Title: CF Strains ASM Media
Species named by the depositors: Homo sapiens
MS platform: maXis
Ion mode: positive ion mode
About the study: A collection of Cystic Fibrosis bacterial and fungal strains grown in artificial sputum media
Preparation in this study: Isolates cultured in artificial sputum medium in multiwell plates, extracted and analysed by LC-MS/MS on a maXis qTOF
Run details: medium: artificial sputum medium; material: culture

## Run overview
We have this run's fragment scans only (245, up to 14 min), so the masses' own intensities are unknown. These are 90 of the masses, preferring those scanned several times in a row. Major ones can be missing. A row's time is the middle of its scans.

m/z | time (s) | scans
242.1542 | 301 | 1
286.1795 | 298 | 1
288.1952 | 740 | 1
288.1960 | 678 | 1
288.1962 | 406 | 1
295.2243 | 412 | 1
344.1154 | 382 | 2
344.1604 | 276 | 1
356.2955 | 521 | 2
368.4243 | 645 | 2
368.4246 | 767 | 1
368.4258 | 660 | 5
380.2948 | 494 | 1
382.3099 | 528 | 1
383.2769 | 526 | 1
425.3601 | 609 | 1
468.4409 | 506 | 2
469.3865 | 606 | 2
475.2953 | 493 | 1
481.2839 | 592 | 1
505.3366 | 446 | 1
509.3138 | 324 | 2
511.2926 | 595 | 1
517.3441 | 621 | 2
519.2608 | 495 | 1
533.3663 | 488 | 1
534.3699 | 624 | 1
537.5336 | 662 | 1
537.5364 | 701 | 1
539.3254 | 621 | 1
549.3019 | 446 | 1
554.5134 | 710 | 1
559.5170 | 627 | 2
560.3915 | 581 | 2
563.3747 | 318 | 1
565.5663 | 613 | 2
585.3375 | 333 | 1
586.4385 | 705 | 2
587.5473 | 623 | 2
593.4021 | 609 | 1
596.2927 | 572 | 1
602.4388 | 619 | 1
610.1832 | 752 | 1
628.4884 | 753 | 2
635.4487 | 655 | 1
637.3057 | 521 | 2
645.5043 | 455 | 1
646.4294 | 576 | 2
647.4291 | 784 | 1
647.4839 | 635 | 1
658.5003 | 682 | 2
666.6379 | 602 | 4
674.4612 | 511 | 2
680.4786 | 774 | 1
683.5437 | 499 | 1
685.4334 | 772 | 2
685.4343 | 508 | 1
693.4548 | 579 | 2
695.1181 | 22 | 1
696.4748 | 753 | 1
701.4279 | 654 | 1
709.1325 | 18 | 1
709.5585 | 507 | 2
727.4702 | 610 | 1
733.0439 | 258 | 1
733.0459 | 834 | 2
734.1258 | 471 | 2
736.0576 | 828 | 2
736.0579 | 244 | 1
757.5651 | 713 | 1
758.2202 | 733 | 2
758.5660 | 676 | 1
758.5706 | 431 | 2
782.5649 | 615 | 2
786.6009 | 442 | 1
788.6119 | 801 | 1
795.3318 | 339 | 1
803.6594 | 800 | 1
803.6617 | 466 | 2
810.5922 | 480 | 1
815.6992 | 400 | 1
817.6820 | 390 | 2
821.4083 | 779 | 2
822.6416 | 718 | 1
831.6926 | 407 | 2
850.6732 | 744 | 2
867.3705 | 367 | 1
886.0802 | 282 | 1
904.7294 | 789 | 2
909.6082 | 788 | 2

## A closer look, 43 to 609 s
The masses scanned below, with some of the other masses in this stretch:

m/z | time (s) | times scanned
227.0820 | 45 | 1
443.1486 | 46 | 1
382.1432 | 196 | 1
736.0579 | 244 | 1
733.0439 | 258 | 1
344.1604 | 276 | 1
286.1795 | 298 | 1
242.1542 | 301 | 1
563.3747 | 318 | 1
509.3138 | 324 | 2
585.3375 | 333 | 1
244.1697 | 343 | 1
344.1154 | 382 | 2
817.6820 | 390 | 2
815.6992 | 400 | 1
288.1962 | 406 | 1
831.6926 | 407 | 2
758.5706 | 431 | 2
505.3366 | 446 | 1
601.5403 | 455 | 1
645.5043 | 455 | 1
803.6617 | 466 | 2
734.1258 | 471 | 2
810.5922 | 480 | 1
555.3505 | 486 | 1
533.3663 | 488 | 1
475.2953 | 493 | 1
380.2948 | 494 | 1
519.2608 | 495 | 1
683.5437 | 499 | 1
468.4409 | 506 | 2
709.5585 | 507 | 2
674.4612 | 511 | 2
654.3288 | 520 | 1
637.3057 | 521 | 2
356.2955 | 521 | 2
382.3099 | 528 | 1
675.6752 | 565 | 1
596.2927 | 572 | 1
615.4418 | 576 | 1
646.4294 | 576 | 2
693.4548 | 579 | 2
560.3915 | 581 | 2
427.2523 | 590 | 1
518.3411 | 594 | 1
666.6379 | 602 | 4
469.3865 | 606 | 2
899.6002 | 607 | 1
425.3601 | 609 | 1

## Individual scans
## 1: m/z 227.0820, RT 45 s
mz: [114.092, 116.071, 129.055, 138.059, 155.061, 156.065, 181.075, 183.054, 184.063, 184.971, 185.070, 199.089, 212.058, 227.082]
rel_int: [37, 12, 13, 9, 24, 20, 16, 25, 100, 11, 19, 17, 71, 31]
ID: Ion C13H11N2O2+, likely [M+H]+ of C13H10N2O2; structure open. (p = 0.91).
Assigned peaks: 155.061: C10H7N2+ (C3H4O2 lost); 181.075: C12H9N2+ (CH2O2 lost); 183.054: C11H7N2O+ (C2H4O lost); 185.070: C11H9N2O+ (C2H2O lost); 227.082: precursor

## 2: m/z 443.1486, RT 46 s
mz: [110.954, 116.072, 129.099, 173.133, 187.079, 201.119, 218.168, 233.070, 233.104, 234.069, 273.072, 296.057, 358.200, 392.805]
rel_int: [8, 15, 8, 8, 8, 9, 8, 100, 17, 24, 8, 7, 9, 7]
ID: Likely Pyocyanin, C[n+]1c2ccccc2nc2c([O-])cccc21 (C13H10N2O, [2M+Na]+). This ion alone may not settle the call. (p = 0.82)

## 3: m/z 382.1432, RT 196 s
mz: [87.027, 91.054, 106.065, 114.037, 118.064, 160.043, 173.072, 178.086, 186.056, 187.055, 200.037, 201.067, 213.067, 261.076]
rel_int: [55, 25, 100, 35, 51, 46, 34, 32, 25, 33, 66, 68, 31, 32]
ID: Tentative composition C17H24N3O5S+. (p = 0.64).
Assigned peaks: 87.027: C4H7S+; 91.054: C7H7+; 106.065: C7H8N+; 114.037: C5H8NS+; 118.064: C8H8N+; 160.043: C6H10NO2S+; 173.072: C10H9N2O+; 178.086: C10H12NO2+; 200.037: C8H10NO3S+ (C9H14N2O2 lost); 201.067: C11H9N2O2+ (C6H15NO3S lost); 213.067: C12H9N2O2+; 261.076: C14H13O5+ (C3H11N3S lost)
Candidates, with the chance of each: 0.06 CC1(C)SC(CC(NC(=O)C(N)c2ccccc2)C(=O)O)NC1C(=O)O as [M+H]+; 0.05 COC(=O)C1NC(C(NC(=O)C(N)c2ccccc2)C(=O)O)SC1(C)C as [M+H]+ (in silico); 0.05 Phenethicillin, CC(Oc1ccccc1)C(=O)NC1C(=O)N2C1SC(C)(C)C2C(=O)O as [M+NH4]+; 0.84 none of these

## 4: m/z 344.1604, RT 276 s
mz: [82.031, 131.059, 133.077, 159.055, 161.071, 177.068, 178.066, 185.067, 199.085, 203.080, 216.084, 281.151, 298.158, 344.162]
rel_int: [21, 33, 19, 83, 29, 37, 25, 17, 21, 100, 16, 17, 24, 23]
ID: Ion C18H22N3O4+, likely [M+H]+ of C18H21N3O4; structure open. (p = 0.80).
Assigned peaks: 133.077: C8H9N2+; 159.055: C9H7N2O+ (C9H15NO3 lost); 161.071: C9H9N2O+ (C9H13NO3 lost); 178.066: C13H8N+ (C5H14N2O4 lost); 199.085: C12H11N2O+ (C6H11NO3 lost); 203.080: C11H11N2O2+ (C7H11NO2 lost); 344.162: precursor

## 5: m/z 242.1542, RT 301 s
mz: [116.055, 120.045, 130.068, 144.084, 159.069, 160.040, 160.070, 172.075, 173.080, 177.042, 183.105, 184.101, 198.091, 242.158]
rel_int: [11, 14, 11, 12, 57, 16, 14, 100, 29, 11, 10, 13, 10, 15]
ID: The ion is C16H20NO+. (p = 0.99).
Assigned peaks: 120.045: C7H6NO+ (C9H14 lost); 172.075: C11H10NO+ (C5H10 lost); 198.091: C13H12NO+ (C3H8 lost)

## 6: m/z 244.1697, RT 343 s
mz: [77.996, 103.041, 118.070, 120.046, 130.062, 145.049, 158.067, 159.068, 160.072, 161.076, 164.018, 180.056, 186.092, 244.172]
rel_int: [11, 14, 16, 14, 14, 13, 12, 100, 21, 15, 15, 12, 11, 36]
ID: Ion C16H22NO+, likely [M+H]+ of C16H21NO; structure open. (p = 0.98). Class: Quinolines and derivatives.
Assigned peaks: 77.996: C4NO+ (C12H22 lost); 120.046: C7H6NO+ (C9H16 lost); 186.092: C12H12NO+ (C4H10 lost); 244.172: precursor
Candidates for C16H21NO [M+H]+, with the chance of each: 0.21 HHQ, CCCCCCCc1cc(=O)c2ccccc2[nH]1; 0.19 2-(5-methylhexyl)-1H-quinolin-4-one, CC(C)CCCCc1cc(=O)c2ccccc2[nH]1; 0.60 none of these

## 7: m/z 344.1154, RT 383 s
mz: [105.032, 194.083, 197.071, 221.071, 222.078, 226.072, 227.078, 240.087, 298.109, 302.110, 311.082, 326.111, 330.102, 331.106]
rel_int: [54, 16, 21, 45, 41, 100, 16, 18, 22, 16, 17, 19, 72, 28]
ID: Precursor loses CH2O2 to 298.109. Formula: undetermined. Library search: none.

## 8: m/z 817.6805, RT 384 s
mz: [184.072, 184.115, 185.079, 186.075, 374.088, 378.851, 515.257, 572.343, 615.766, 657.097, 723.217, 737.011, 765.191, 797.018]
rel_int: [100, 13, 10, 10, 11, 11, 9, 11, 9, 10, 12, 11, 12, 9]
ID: Probably PC O-38:2, C46H90NO7P, as [M+NH4]+.

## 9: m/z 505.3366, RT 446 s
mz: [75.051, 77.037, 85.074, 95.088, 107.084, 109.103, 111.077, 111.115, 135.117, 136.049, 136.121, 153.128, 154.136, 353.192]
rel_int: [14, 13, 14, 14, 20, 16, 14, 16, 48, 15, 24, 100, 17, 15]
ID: Tentatively Rha-C10-C10, CCCCCCCC(CC(=O)O)OC(=O)CC(CCCCCCC)OC1OC(C)C(O)C(O)C1O or a related isomer (C26H48O9, [M+H]+). Some main peaks are unassigned, so the spectrum may be mixed.

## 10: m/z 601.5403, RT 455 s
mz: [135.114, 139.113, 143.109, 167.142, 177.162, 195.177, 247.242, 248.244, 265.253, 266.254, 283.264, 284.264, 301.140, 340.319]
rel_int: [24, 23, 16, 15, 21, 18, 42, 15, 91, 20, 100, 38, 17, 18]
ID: The ion is C36H73O6+. Some main peaks are unassigned, so the spectrum may be mixed.

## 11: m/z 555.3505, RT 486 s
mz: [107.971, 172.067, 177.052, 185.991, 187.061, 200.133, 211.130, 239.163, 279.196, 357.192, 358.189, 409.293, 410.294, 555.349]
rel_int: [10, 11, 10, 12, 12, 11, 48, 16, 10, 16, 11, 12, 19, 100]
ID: Tentatively CCCCCCCCCC(CC(=O)O)OC(=O)CC(CCCCCCC)OC1OC(C)C(O)C(O)C1O or a related isomer (C28H52O9, [M+Na]+). (p = 0.51). Class: Fatty Acyls. This scan alone may not settle the call.
Assigned peaks: 177.052: C8H10NaO3+; 187.061: C8H11O5+; 211.130: C10H20NaO3+; 279.196: C17H27O3+; 357.192: C18H29O7+; 409.293: C22H42NaO5+ (C6H10O4 lost); 555.349: precursor
Candidates for C28H52O9 [M+Na]+, with the chance of each: 0.36 CCCCCCCCCC(CC(=O)O)OC(=O)CC(CCCCCCC)OC1OC(C)C(O)C(O)C1O; 0.13 CCCCCCCCCC(CC(=O)OC(CCCCCCC)CC(=O)O)OC1OC(C)C(O)C(O)C1O; 0.51 none of these

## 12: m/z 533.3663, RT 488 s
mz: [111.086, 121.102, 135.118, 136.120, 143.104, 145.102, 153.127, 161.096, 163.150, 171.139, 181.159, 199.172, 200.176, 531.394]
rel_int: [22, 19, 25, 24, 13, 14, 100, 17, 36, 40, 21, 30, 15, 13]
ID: Comes out with scan 11, and together they fit one molecule, C28H52O9, as [M+Na]+ there and [M+H]+ here. That would make the ion C28H53O9+.
Assigned peaks: 121.102: C9H13+; 135.118: C10H15+; 145.102: C11H13+; 153.127: C10H17O+; 161.096: C11H13O+; 171.139: C10H19O2+; 181.159: C12H21O+
Candidates for C28H52O9 [M+H]+, with the chance of each: 0.38 CCCCCCCCCC(CC(=O)O)OC(=O)CC(CCCCCCC)OC1OC(C)C(O)C(O)C1O; 0.14 CCCCCCCCCC(CC(=O)OC(CCCCCCC)CC(=O)O)OC1OC(C)C(O)C(O)C1O; 0.48 none of these

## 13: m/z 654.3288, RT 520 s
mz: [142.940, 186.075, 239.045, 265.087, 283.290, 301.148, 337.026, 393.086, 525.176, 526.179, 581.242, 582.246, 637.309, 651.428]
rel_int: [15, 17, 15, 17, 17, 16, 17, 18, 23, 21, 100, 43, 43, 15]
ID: Tentative composition C23H49N7NaO13+. This ion alone may not settle the call. (p = 0.56).
Assigned peaks: 525.176: C15H30N6NaO13+ (C8H19N lost); 581.242: C19H38N6NaO13+ (C4H11N lost)

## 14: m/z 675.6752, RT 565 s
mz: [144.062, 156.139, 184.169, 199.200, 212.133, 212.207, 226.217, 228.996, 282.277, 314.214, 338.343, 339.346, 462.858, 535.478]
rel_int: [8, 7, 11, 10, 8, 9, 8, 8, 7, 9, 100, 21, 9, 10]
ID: The ion at 338.343 would be the monomer if this is a proton-bound dimer. Formula candidates: C44H87N2O2+ 0.25. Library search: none.

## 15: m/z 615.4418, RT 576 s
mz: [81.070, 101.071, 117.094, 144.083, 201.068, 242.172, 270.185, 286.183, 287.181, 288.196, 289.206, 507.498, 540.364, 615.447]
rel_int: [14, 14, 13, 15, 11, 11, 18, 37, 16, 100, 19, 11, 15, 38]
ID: Small ions: 101.071 C4H9N2O+, 81.070 C6H9+. Formula: undetermined. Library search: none.

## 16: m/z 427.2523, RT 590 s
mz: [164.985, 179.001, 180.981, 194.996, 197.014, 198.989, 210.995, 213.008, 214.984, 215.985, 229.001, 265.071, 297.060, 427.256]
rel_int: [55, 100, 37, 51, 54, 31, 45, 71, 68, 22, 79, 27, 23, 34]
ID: Formula: undetermined. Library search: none.

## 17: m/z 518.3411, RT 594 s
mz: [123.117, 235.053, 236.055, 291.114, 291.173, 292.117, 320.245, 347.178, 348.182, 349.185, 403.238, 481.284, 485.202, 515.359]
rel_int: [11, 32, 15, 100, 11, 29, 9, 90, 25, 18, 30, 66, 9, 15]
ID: Ion C30H49NO4P+, likely [M+NH4]+ of C30H45O4P; structure open. This scan alone may not settle the call. (p = 0.75).
Assigned peaks: 123.117: C9H15+; 291.114: C16H20O3P+; 291.173: C14H28O4P+; 347.178: C20H28O3P+ (C10H21NO lost); 403.238: C24H36O3P+ (C6H13NO lost)
Candidates for C30H45O4P [M+NH4]+, with the chance of each: 0.14 CC(=O)OP(Oc1ccc(C(C)(C)C)cc1C(C)(C)C)Oc1ccc(C(C)(C)C)cc1C(C)(C)C (in silico); 0.86 none of these

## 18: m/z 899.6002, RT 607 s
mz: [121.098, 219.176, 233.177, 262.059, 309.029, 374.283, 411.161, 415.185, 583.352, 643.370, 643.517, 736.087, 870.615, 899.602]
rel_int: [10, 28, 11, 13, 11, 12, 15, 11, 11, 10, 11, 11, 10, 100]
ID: Tentative composition C56H83O9+. This ion alone may not settle the call.

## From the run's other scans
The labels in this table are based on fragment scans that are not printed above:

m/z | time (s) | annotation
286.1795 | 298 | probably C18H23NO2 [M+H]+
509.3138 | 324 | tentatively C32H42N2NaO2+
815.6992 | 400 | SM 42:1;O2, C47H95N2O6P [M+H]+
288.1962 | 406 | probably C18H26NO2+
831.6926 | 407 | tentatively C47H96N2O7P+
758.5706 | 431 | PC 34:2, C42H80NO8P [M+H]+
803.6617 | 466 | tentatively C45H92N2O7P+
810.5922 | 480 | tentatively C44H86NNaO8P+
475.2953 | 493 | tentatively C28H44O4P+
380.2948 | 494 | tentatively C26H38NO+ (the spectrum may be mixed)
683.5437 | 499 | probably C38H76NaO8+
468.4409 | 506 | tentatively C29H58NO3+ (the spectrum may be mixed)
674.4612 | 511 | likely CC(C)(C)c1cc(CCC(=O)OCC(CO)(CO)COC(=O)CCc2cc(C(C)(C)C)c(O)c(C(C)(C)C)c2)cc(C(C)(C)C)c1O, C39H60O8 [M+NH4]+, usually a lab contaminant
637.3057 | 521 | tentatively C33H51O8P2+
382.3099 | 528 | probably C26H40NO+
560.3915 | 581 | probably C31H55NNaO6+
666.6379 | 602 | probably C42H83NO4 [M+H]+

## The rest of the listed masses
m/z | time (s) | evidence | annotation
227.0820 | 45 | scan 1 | probably C13H10N2O2 [M+H]+
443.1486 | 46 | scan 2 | likely Pyocyanin, C13H10N2O [2M+Na]+
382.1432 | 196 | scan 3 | tentatively C17H24N3O5S+
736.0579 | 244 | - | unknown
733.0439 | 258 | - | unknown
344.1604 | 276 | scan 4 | probably C18H21N3O4 [M+H]+
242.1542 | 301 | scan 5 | C16H20NO+
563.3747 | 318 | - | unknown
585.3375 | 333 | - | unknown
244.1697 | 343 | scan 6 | probably C16H21NO [M+H]+
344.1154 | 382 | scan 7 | unknown
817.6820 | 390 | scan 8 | likely PC O-38:2, C46H90NO7P [M+NH4]+
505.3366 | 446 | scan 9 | tentatively Rha-C10-C10 or an isomer, C26H48O9 [M+H]+ (the spectrum may be mixed)
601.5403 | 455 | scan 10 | probably C36H73O6+ (the spectrum may be mixed)
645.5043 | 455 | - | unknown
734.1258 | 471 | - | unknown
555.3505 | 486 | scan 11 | tentatively CCCCCCCCCC(CC(=O)O)OC(=O)CC(CCCCCCC)OC1OC(C)C(O)C(O)C1O or an isomer, C28H52O9 [M+Na]+
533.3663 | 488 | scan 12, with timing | probably [M+H]+ of the molecule that gives 555.3505 (C28H52O9)
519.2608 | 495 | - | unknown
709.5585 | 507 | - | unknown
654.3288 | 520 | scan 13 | tentatively C23H49N7NaO13+
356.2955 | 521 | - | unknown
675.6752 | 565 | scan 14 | unknown
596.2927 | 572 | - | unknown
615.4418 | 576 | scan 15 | unknown
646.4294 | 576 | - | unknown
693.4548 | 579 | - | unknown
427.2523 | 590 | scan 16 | unknown
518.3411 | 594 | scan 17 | probably C30H45O4P [M+NH4]+
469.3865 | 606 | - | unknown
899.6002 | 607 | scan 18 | tentatively C56H83O9+
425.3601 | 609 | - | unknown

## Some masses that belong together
- At 486 s, 2 masses probably come from one molecule, tentatively CCCCCCCCCC(CC(=O)O)OC(=O)CC(CCCCCCC)OC1OC(C)C(O)C(O)C1O or an isomer (C28H52O9): 555.3505 [M+Na]+ and 533.3663 [M+H]+.